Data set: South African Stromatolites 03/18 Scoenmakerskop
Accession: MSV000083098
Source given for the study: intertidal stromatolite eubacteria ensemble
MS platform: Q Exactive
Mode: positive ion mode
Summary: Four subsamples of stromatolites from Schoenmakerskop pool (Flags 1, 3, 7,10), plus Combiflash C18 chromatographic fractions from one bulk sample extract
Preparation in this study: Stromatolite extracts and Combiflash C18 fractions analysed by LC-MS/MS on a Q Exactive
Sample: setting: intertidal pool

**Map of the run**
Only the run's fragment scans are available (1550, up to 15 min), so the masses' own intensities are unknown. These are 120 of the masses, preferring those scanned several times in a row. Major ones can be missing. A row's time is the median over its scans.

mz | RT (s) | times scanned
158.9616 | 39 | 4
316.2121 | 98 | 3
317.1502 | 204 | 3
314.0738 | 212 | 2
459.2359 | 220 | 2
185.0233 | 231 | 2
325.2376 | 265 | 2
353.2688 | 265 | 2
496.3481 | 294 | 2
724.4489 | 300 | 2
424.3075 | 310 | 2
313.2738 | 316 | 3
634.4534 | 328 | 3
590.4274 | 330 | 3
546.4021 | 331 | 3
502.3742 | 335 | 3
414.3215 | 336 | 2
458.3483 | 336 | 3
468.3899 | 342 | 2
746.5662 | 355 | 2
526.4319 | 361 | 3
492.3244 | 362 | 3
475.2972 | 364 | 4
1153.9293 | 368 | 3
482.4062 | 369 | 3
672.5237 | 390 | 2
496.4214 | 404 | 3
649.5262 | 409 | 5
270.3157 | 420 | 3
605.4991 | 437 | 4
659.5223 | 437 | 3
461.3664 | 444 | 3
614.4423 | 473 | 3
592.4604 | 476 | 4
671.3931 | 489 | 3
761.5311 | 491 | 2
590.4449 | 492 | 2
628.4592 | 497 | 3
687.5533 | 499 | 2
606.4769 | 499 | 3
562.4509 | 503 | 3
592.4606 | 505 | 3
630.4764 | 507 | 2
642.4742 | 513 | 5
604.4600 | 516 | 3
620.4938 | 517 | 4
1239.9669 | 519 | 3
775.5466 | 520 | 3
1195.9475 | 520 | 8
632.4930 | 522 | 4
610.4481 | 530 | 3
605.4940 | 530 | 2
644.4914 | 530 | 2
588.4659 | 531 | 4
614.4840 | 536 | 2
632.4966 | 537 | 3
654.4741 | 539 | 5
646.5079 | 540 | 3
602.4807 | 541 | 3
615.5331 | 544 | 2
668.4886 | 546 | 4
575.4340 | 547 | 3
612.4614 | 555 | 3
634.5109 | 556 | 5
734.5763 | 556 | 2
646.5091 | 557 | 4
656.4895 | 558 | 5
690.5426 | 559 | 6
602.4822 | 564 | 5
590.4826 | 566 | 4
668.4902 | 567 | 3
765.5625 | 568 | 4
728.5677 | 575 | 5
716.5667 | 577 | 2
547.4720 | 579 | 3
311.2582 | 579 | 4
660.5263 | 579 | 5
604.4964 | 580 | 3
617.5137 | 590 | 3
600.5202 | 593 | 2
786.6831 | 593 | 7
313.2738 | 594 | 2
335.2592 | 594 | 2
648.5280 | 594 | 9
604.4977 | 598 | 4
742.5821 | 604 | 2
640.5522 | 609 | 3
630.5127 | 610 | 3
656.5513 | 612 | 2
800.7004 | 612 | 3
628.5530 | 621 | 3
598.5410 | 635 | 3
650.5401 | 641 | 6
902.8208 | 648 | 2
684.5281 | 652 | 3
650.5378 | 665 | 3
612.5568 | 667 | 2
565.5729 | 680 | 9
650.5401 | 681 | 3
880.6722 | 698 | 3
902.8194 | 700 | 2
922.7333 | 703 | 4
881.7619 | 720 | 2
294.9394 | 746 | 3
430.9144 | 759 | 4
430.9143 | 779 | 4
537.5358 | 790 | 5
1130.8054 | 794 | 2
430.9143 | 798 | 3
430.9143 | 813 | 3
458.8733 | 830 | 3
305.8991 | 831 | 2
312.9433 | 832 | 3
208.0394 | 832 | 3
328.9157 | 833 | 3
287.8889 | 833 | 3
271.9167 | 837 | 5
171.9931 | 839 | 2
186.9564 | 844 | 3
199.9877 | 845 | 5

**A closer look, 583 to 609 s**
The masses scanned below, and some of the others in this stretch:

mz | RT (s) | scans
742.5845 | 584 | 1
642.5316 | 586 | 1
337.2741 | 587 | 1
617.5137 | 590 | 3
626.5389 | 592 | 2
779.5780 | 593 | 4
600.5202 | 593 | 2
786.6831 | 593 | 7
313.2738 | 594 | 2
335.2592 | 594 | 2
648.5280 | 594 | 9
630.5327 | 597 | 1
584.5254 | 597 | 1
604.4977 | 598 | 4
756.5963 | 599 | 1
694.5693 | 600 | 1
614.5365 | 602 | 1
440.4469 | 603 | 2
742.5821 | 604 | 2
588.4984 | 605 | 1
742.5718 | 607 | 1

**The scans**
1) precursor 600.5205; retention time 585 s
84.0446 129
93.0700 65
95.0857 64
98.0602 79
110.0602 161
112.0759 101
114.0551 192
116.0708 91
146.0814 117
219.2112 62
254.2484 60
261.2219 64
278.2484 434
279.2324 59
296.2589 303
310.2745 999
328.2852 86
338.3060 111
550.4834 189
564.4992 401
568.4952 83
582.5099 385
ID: A weak lead: Cer 35:1;O5, C35H69NO6, [M+H]+. Estimated probability 0.55.
Peak formulas, by exact mass:
- 582.5099 C35H68NO5+ (loss of H2O)
- 568.4952 C34H66NO5+ (loss of CH4O)
- 564.4992 C35H66NO4+ (loss of 2 H2O)
- 550.4834 C34H64NO4+
- 338.3060 C21H40NO2+
- 328.2852 C19H38NO3+
- 310.2745 C19H36NO2+
- 296.2589 C18H34NO2+
- 279.2324 C18H31O2+
- 278.2484 C18H32NO+
- 261.2219 C18H29O+
- 254.2484 C16H32NO+
- 219.2112 C16H27+
- 146.0814 C6H12NO3+
- 116.0708 C5H10NO2+
- 114.0551 C5H8NO2+
- 112.0759 C6H10NO+
- 110.0602 C6H8NO+
- 98.0602 C5H8NO+
- 95.0857 C7H11+
- 93.0700 C7H9+
- 84.0446 C4H6NO+

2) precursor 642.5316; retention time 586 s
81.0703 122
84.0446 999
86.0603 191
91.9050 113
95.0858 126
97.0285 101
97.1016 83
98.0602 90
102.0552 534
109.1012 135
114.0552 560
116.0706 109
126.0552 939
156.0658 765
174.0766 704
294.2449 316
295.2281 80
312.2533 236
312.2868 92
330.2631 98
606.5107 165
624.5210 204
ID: The ion is C37H72NO7+. Estimated probability 0.98.
Peak formulas, by exact mass:
- 624.5210 C37H70NO6+ (loss of H2O)
- 606.5107 C37H68NO5+ (loss of 2 H2O)
- 330.2631 C18H36NO4+
- 312.2533 C18H34NO3+
- 295.2281 C18H31O3+
- 174.0766 C7H12NO4+
- 156.0658 C7H10NO3+
- 126.0552 C6H8NO2+
- 116.0706 C5H10NO2+
- 114.0552 C5H8NO2+
- 109.1012 C8H13+
- 102.0552 C4H8NO2+
- 98.0602 C5H8NO+
- 97.1016 C7H13+
- 97.0285 C5H5O2+
- 95.0858 C7H11+
- 86.0603 C4H8NO+
- 84.0446 C4H6NO+
- 81.0703 C6H9+

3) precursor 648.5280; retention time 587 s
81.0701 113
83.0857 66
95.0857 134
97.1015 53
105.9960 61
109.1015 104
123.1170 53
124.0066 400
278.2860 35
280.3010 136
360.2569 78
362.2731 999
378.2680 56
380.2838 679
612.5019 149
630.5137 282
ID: Small ions: 109.1015 C8H13+, 97.1015 C7H13+, 95.0857 C7H11+, 83.0857 C6H11+, 81.0701 C6H9+.

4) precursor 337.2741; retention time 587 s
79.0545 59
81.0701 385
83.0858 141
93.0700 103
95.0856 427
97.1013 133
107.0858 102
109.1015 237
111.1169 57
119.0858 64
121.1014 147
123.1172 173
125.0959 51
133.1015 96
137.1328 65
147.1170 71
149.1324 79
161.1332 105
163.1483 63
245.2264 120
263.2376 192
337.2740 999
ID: The ion is C21H37O3+. Estimated probability 1.00.
Peak formulas, by exact mass:
- 337.2740 C21H37O3+ precursor
- 263.2376 C18H31O+ (loss of C3H6O2)
- 245.2264 C18H29+ (loss of C3H8O3)
- 163.1483 C12H19+ (loss of C9H18O3)
- 161.1332 C12H17+ (loss of C9H20O3)
- 149.1324 C11H17+ (loss of C10H20O3)
- 147.1170 C11H15+ (loss of C10H22O3)
- 137.1328 C10H17+
- 133.1015 C10H13+
- 125.0959 C8H13O+
- 119.0858 C9H11+
- 111.1169 C8H15+
- 109.1015 C8H13+
- 107.0858 C8H11+
- 97.1013 C7H13+
- 95.0856 C7H11+
- 93.0700 C7H9+
- 83.0858 C6H11+
- 81.0701 C6H9+
- 79.0545 C6H7+

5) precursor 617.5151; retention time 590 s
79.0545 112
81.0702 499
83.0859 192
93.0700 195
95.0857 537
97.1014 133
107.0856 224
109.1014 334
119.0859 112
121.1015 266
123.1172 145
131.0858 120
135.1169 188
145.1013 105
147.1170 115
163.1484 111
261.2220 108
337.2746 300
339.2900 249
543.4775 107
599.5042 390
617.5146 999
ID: Ion formula probably C39H69O5+. Estimated probability 0.70.
Peak formulas, by exact mass:
- 617.5146 C39H69O5+ precursor
- 599.5042 C39H67O4+ (loss of H2O)
- 543.4775 C36H63O3+ (loss of C3H6O2)
- 339.2900 C21H39O3+
- 337.2746 C21H37O3+
- 261.2220 C18H29O+
- 163.1484 C12H19+
- 147.1170 C11H15+
- 145.1013 C11H13+
- 135.1169 C10H15+
- 131.0858 C10H11+
- 119.0859 C9H11+
- 109.1014 C8H13+
- 107.0856 C8H11+
- 97.1014 C7H13+
- 95.0857 C7H11+
- 93.0700 C7H9+
- 83.0859 C6H11+
- 81.0702 C6H9+
- 79.0545 C6H7+

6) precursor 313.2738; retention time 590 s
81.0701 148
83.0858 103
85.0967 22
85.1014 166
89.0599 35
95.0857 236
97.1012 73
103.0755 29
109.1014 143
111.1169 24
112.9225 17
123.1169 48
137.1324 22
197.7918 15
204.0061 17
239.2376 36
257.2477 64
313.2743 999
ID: The ion is C19H37O3+. Possibly formed in the source. Estimated probability 1.00.
Peak formulas, by exact mass:
- 313.2743 C19H37O3+ precursor
- 257.2477 C16H33O2+ (loss of C3H4O)
- 239.2376 C16H31O+ (loss of C3H6O2)
- 137.1324 C10H17+ (loss of C9H20O3)
- 111.1169 C8H15+
- 109.1014 C8H13+
- 103.0755 C5H11O2+
- 97.1012 C7H13+
- 95.0857 C7H11+
- 85.1014 C6H13+
- 83.0858 C6H11+
- 81.0701 C6H9+

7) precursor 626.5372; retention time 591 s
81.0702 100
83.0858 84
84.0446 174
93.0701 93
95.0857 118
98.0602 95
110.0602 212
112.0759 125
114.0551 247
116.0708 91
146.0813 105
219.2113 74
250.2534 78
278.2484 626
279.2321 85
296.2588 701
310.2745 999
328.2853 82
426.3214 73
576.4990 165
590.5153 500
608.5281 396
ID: The ion is C37H72NO6+. Estimated probability 0.98.
Peak formulas, by exact mass:
- 590.5153 C37H68NO4+ (loss of 2 H2O)
- 576.4990 C36H66NO4+
- 426.3214 C24H44NO5+
- 328.2853 C19H38NO3+
- 310.2745 C19H36NO2+
- 296.2588 C18H34NO2+
- 279.2321 C18H31O2+
- 278.2484 C18H32NO+
- 250.2534 C17H32N+
- 219.2113 C16H27+
- 146.0813 C6H12NO3+
- 116.0708 C5H10NO2+
- 114.0551 C5H8NO2+
- 112.0759 C6H10NO+
- 110.0602 C6H8NO+
- 98.0602 C5H8NO+
- 95.0857 C7H11+
- 93.0701 C7H9+
- 84.0446 C4H6NO+
- 83.0858 C6H11+
- 81.0702 C6H9+

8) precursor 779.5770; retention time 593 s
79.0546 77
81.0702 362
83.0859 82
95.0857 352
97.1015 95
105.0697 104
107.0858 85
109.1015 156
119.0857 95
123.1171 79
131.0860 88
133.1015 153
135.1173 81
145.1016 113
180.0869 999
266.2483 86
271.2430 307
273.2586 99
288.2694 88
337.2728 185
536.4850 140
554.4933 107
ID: Small ions: 145.1016 C11H13+, 135.1173 C10H15+, 133.1015 C10H13+, 131.0860 C10H11+, 119.0857 C9H11+, 109.1015 C8H13+, 107.0858 C8H11+, 105.0697 C8H9+, 97.1015 C7H13+, 95.0857 C7H11+, 83.0859 C6H11+, 81.0702 C6H9+, 79.0546 C6H7+.

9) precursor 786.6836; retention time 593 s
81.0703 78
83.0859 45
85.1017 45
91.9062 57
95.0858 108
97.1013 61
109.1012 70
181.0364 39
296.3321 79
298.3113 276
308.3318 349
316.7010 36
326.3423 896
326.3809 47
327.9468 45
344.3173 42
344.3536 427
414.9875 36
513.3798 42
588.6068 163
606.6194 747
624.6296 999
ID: A weak lead: HexCer 40:0;O2, C46H91NO8, [M+H]+. Estimated probability 0.52.
Peak formulas, by exact mass:
- 624.6296 C40H82NO3+ (loss of C6H10O5)
- 606.6194 C40H80NO2+ (loss of C6H12O6)
- 588.6068 C40H78NO+ (loss of C6H14O7)
- 344.3536 C21H46NO2+
- 344.3173 C20H42NO3+
- 326.3423 C21H44NO+
- 308.3318 C21H42N+
- 298.3113 C19H40NO+
- 296.3321 C20H42N+
- 109.1012 C8H13+
- 97.1013 C7H13+
- 95.0858 C7H11+
- 85.1017 C6H13+
- 83.0859 C6H11+
- 81.0703 C6H9+

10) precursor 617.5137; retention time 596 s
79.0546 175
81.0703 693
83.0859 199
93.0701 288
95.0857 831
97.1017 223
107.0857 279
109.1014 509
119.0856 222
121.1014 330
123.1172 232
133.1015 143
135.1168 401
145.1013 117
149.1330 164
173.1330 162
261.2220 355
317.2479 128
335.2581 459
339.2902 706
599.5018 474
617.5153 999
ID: Ion formula probably C39H69O5+. Estimated probability 0.70.
Peak formulas, by exact mass:
- 617.5153 C39H69O5+ precursor
- 599.5018 C39H67O4+ (loss of H2O)
- 339.2902 C21H39O3+
- 335.2581 C21H35O3+
- 317.2479 C21H33O2+
- 261.2220 C18H29O+
- 173.1330 C13H17+
- 149.1330 C11H17+
- 145.1013 C11H13+
- 135.1168 C10H15+
- 133.1015 C10H13+
- 119.0856 C9H11+
- 109.1014 C8H13+
- 107.0857 C8H11+
- 97.1017 C7H13+
- 95.0857 C7H11+
- 93.0701 C7H9+
- 83.0859 C6H11+
- 81.0703 C6H9+
- 79.0546 C6H7+

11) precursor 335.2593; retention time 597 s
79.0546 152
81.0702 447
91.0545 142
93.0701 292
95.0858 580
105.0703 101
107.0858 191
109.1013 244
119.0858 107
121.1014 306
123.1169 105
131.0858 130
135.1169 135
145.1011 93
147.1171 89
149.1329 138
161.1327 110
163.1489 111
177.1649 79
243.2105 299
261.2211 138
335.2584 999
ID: The ion is C21H35O3+. Estimated probability 1.00.
Peak formulas, by exact mass:
- 335.2584 C21H35O3+ precursor
- 261.2211 C18H29O+ (loss of C3H6O2)
- 243.2105 C18H27+ (loss of C3H8O3)
- 177.1649 C13H21+ (loss of C8H14O3)
- 163.1489 C12H19+ (loss of C9H16O3)
- 161.1327 C12H17+ (loss of C9H18O3)
- 149.1329 C11H17+ (loss of C10H18O3)
- 147.1171 C11H15+ (loss of C10H20O3)
- 145.1011 C11H13+ (loss of C10H22O3)
- 135.1169 C10H15+
- 131.0858 C10H11+
- 119.0858 C9H11+
- 109.1013 C8H13+
- 107.0858 C8H11+
- 105.0703 C8H9+
- 95.0858 C7H11+
- 93.0701 C7H9+
- 91.0545 C7H7+
- 81.0702 C6H9+
- 79.0546 C6H7+

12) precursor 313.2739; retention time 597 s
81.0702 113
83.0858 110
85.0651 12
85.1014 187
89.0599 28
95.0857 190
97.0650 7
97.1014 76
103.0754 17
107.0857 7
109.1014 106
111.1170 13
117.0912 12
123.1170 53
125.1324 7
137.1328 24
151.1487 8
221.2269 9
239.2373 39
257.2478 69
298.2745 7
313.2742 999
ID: The ion is C19H37O3+. Estimated probability 1.00. Class: Glycerolipids. Possibly formed in the source.
Peak formulas, by exact mass:
- 313.2742 C19H37O3+ precursor
- 257.2478 C16H33O2+ (loss of C3H4O)
- 239.2373 C16H31O+ (loss of C3H6O2)
- 221.2269 C16H29+ (loss of C3H8O3)
- 151.1487 C11H19+ (loss of C8H18O3)
- 137.1328 C10H17+ (loss of C9H20O3)
- 117.0912 C6H13O2+ (loss of C13H24O)
- 111.1170 C8H15+
- 109.1014 C8H13+
- 103.0754 C5H11O2+
- 97.1014 C7H13+
- 95.0857 C7H11+
- 85.1014 C6H13+
- 85.0651 C5H9O+
- 83.0858 C6H11+
- 81.0702 C6H9+

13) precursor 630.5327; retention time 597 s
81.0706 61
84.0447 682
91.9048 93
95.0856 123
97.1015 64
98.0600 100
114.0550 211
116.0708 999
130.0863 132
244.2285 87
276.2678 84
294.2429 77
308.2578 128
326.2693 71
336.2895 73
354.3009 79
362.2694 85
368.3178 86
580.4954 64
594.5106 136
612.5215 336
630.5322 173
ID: Likely formula C36H71NO7 ([M+H]+, ion C36H72NO7+). Estimated probability 0.81.
Peak formulas, by exact mass:
- 630.5322 C36H72NO7+ precursor
- 612.5215 C36H70NO6+ (loss of H2O)
- 594.5106 C36H68NO5+ (loss of 2 H2O)
- 580.4954 C35H66NO5+
- 354.3009 C21H40NO3+
- 336.2895 C21H38NO2+
- 326.2693 C19H36NO3+
- 308.2578 C19H34NO2+
- 294.2429 C18H32NO2+
- 276.2678 C19H34N+
- 130.0863 C6H12NO2+
- 116.0708 C5H10NO2+
- 114.0550 C5H8NO2+
- 98.0600 C5H8NO+
- 97.1015 C7H13+
- 95.0856 C7H11+
- 84.0447 C4H6NO+
- 81.0706 C6H9+

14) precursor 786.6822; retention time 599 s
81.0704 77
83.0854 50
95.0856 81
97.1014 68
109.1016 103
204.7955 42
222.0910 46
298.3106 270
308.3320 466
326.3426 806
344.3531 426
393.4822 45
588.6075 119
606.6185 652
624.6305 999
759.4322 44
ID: A weak lead: HexCer 40:0;O2, C46H91NO8, [M+H]+. Estimated probability 0.52.
Peak formulas, by exact mass:
- 624.6305 C40H82NO3+ (loss of C6H10O5)
- 606.6185 C40H80NO2+ (loss of C6H12O6)
- 588.6075 C40H78NO+ (loss of C6H14O7)
- 344.3531 C21H46NO2+
- 326.3426 C21H44NO+
- 308.3320 C21H42N+
- 298.3106 C19H40NO+
- 109.1016 C8H13+
- 97.1014 C7H13+
- 95.0856 C7H11+
- 83.0854 C6H11+
- 81.0704 C6H9+

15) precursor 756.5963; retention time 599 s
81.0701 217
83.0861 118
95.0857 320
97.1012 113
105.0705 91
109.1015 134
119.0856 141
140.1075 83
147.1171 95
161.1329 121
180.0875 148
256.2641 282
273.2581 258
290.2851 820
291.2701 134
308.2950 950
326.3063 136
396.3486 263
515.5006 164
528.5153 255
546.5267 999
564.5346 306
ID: Small ions: 161.1329 C12H17+, 147.1171 C11H15+, 140.1075 C8H14NO+, 119.0856 C9H11+, 109.1015 C8H13+, 105.0705 C8H9+, 97.1012 C7H13+, 95.0857 C7H11+, 83.0861 C6H11+, 81.0701 C6H9+. Formula candidates: C43H82NO9+ 0.21.

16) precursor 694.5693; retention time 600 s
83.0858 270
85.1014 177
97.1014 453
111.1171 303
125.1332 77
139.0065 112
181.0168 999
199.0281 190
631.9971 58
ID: Small ions: 125.1332 C9H17+, 111.1171 C8H15+, 97.1014 C7H13+, 85.1014 C6H13+, 83.0858 C6H11+.

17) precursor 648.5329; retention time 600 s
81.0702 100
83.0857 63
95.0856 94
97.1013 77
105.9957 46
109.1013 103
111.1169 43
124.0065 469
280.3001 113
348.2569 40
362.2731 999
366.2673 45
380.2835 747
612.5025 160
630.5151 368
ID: Small ions: 109.1013 C8H13+, 97.1013 C7H13+, 95.0856 C7H11+, 83.0857 C6H11+, 81.0702 C6H9+.

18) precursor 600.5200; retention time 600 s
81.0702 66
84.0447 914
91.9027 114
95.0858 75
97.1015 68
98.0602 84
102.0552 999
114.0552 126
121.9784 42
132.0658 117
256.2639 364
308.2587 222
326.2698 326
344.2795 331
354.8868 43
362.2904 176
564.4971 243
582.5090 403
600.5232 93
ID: Likely formula C35H69NO6 ([M+H]+, ion C35H70NO6+). Estimated probability 0.99.
Peak formulas, by exact mass:
- 600.5232 C35H70NO6+ precursor
- 582.5090 C35H68NO5+ (loss of H2O)
- 564.4971 C35H66NO4+ (loss of 2 H2O)
- 362.2904 C19H40NO5+
- 344.2795 C19H38NO4+
- 326.2698 C19H36NO3+
- 308.2587 C19H34NO2+
- 256.2639 C16H34NO+
- 132.0658 C5H10NO3+
- 114.0552 C5H8NO2+
- 102.0552 C4H8NO2+
- 98.0602 C5H8NO+
- 97.1015 C7H13+
- 95.0858 C7H11+
- 84.0447 C4H6NO+
- 81.0702 C6H9+

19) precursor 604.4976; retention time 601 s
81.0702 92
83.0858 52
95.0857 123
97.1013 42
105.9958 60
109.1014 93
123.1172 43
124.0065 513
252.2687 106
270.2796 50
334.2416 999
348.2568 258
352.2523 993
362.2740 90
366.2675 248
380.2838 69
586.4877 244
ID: Likely formula C34H69NO5S ([M+H]+, ion C34H70NO5S+). Estimated probability 0.99. Class: Fatty Acyls.
Chance of each structure for C34H69NO5S [M+H]+:
- 2-(heptadecanoylamino)-3-hydroxyheptadecane-1-sulfonic acid, CCCCCCCCCCCCCCCCC(=O)NC(CS(=O)(=O)O)C(O)CCCCCCCCCCCCCC, p=0.16
- other, p=0.84
Peak formulas, by exact mass:
- 586.4877 C34H68NO4S+ (loss of H2O)
- 380.2838 C19H42NO4S+
- 366.2675 C18H40NO4S+
- 362.2740 C19H40NO3S+
- 352.2523 C17H38NO4S+
- 348.2568 C18H38NO3S+
- 334.2416 C17H36NO3S+
- 270.2796 C17H36NO+
- 252.2687 C17H34N+
- 124.0065 C2H6NO3S+
- 109.1014 C8H13+
- 105.9958 C2H4NO2S+
- 97.1013 C7H13+
- 95.0857 C7H11+
- 83.0858 C6H11+
- 81.0702 C6H9+

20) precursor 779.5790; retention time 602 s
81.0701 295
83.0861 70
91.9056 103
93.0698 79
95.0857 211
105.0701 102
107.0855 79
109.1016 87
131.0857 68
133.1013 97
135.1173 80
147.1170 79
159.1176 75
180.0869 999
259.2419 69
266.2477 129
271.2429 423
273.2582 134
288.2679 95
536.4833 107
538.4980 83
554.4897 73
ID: Small ions: 159.1176 C12H15+, 147.1170 C11H15+, 135.1173 C10H15+, 133.1013 C10H13+, 131.0857 C10H11+, 109.1016 C8H13+, 107.0855 C8H11+, 105.0701 C8H9+, 95.0857 C7H11+, 93.0698 C7H9+, 83.0861 C6H11+, 81.0701 C6H9+.

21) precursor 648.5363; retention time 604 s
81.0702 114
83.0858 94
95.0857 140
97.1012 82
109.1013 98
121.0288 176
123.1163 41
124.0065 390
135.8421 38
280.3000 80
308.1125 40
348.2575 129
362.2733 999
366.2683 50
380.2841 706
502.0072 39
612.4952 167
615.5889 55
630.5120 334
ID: Small ions: 109.1013 C8H13+, 97.1012 C7H13+, 95.0857 C7H11+, 83.0858 C6H11+, 81.0702 C6H9+.

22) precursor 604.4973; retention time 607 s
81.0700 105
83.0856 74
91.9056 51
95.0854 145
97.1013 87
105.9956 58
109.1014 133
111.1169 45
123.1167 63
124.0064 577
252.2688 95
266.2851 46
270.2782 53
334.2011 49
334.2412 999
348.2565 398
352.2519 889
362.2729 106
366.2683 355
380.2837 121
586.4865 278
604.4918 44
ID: Likely formula C34H69NO5S ([M+H]+, ion C34H70NO5S+). Estimated probability 0.99. Class: Fatty Acyls.
Chance of each structure for C34H69NO5S [M+H]+:
- 2-(heptadecanoylamino)-3-hydroxyheptadecane-1-sulfonic acid, CCCCCCCCCCCCCCCCC(=O)NC(CS(=O)(=O)O)C(O)CCCCCCCCCCCCCC, p=0.16
- other, p=0.84
Peak formulas, by exact mass:
- 604.4918 C34H70NO5S+ precursor
- 586.4865 C34H68NO4S+ (loss of H2O)
- 380.2837 C19H42NO4S+
- 366.2683 C18H40NO4S+
- 362.2729 C19H40NO3S+
- 352.2519 C17H38NO4S+
- 348.2565 C18H38NO3S+
- 334.2412 C17H36NO3S+
- 266.2851 C18H36N+
- 252.2688 C17H34N+
- 124.0064 C2H6NO3S+
- 111.1169 C8H15+
- 109.1014 C8H13+
- 105.9956 C2H4NO2S+
- 97.1013 C7H13+
- 95.0854 C7H11+
- 83.0856 C6H11+
- 81.0700 C6H9+

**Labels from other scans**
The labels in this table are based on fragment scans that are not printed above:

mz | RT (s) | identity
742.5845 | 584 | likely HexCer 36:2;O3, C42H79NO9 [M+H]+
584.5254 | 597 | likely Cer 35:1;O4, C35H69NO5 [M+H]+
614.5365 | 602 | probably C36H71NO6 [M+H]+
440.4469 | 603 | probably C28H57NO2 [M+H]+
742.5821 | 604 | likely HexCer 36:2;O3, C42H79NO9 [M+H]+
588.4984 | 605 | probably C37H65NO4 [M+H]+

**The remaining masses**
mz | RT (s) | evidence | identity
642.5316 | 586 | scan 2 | C37H72NO7+
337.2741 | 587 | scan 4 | C21H37O3+
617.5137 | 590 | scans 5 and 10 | tentatively C39H69O5+
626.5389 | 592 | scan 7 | C37H72NO6+
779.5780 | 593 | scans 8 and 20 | unassigned
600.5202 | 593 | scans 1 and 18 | tentatively Cer 35:1;O5, C35H69NO6 [M+H]+
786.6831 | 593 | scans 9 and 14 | tentatively HexCer 40:0;O2, C46H91NO8 [M+H]+
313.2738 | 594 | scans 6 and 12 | C19H37O3+
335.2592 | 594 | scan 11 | C21H35O3+
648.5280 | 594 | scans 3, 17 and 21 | unassigned
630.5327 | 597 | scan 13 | probably C36H71NO7 [M+H]+
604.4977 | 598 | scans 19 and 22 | probably C34H69NO5S [M+H]+
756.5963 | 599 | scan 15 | unassigned
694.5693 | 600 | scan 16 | unassigned
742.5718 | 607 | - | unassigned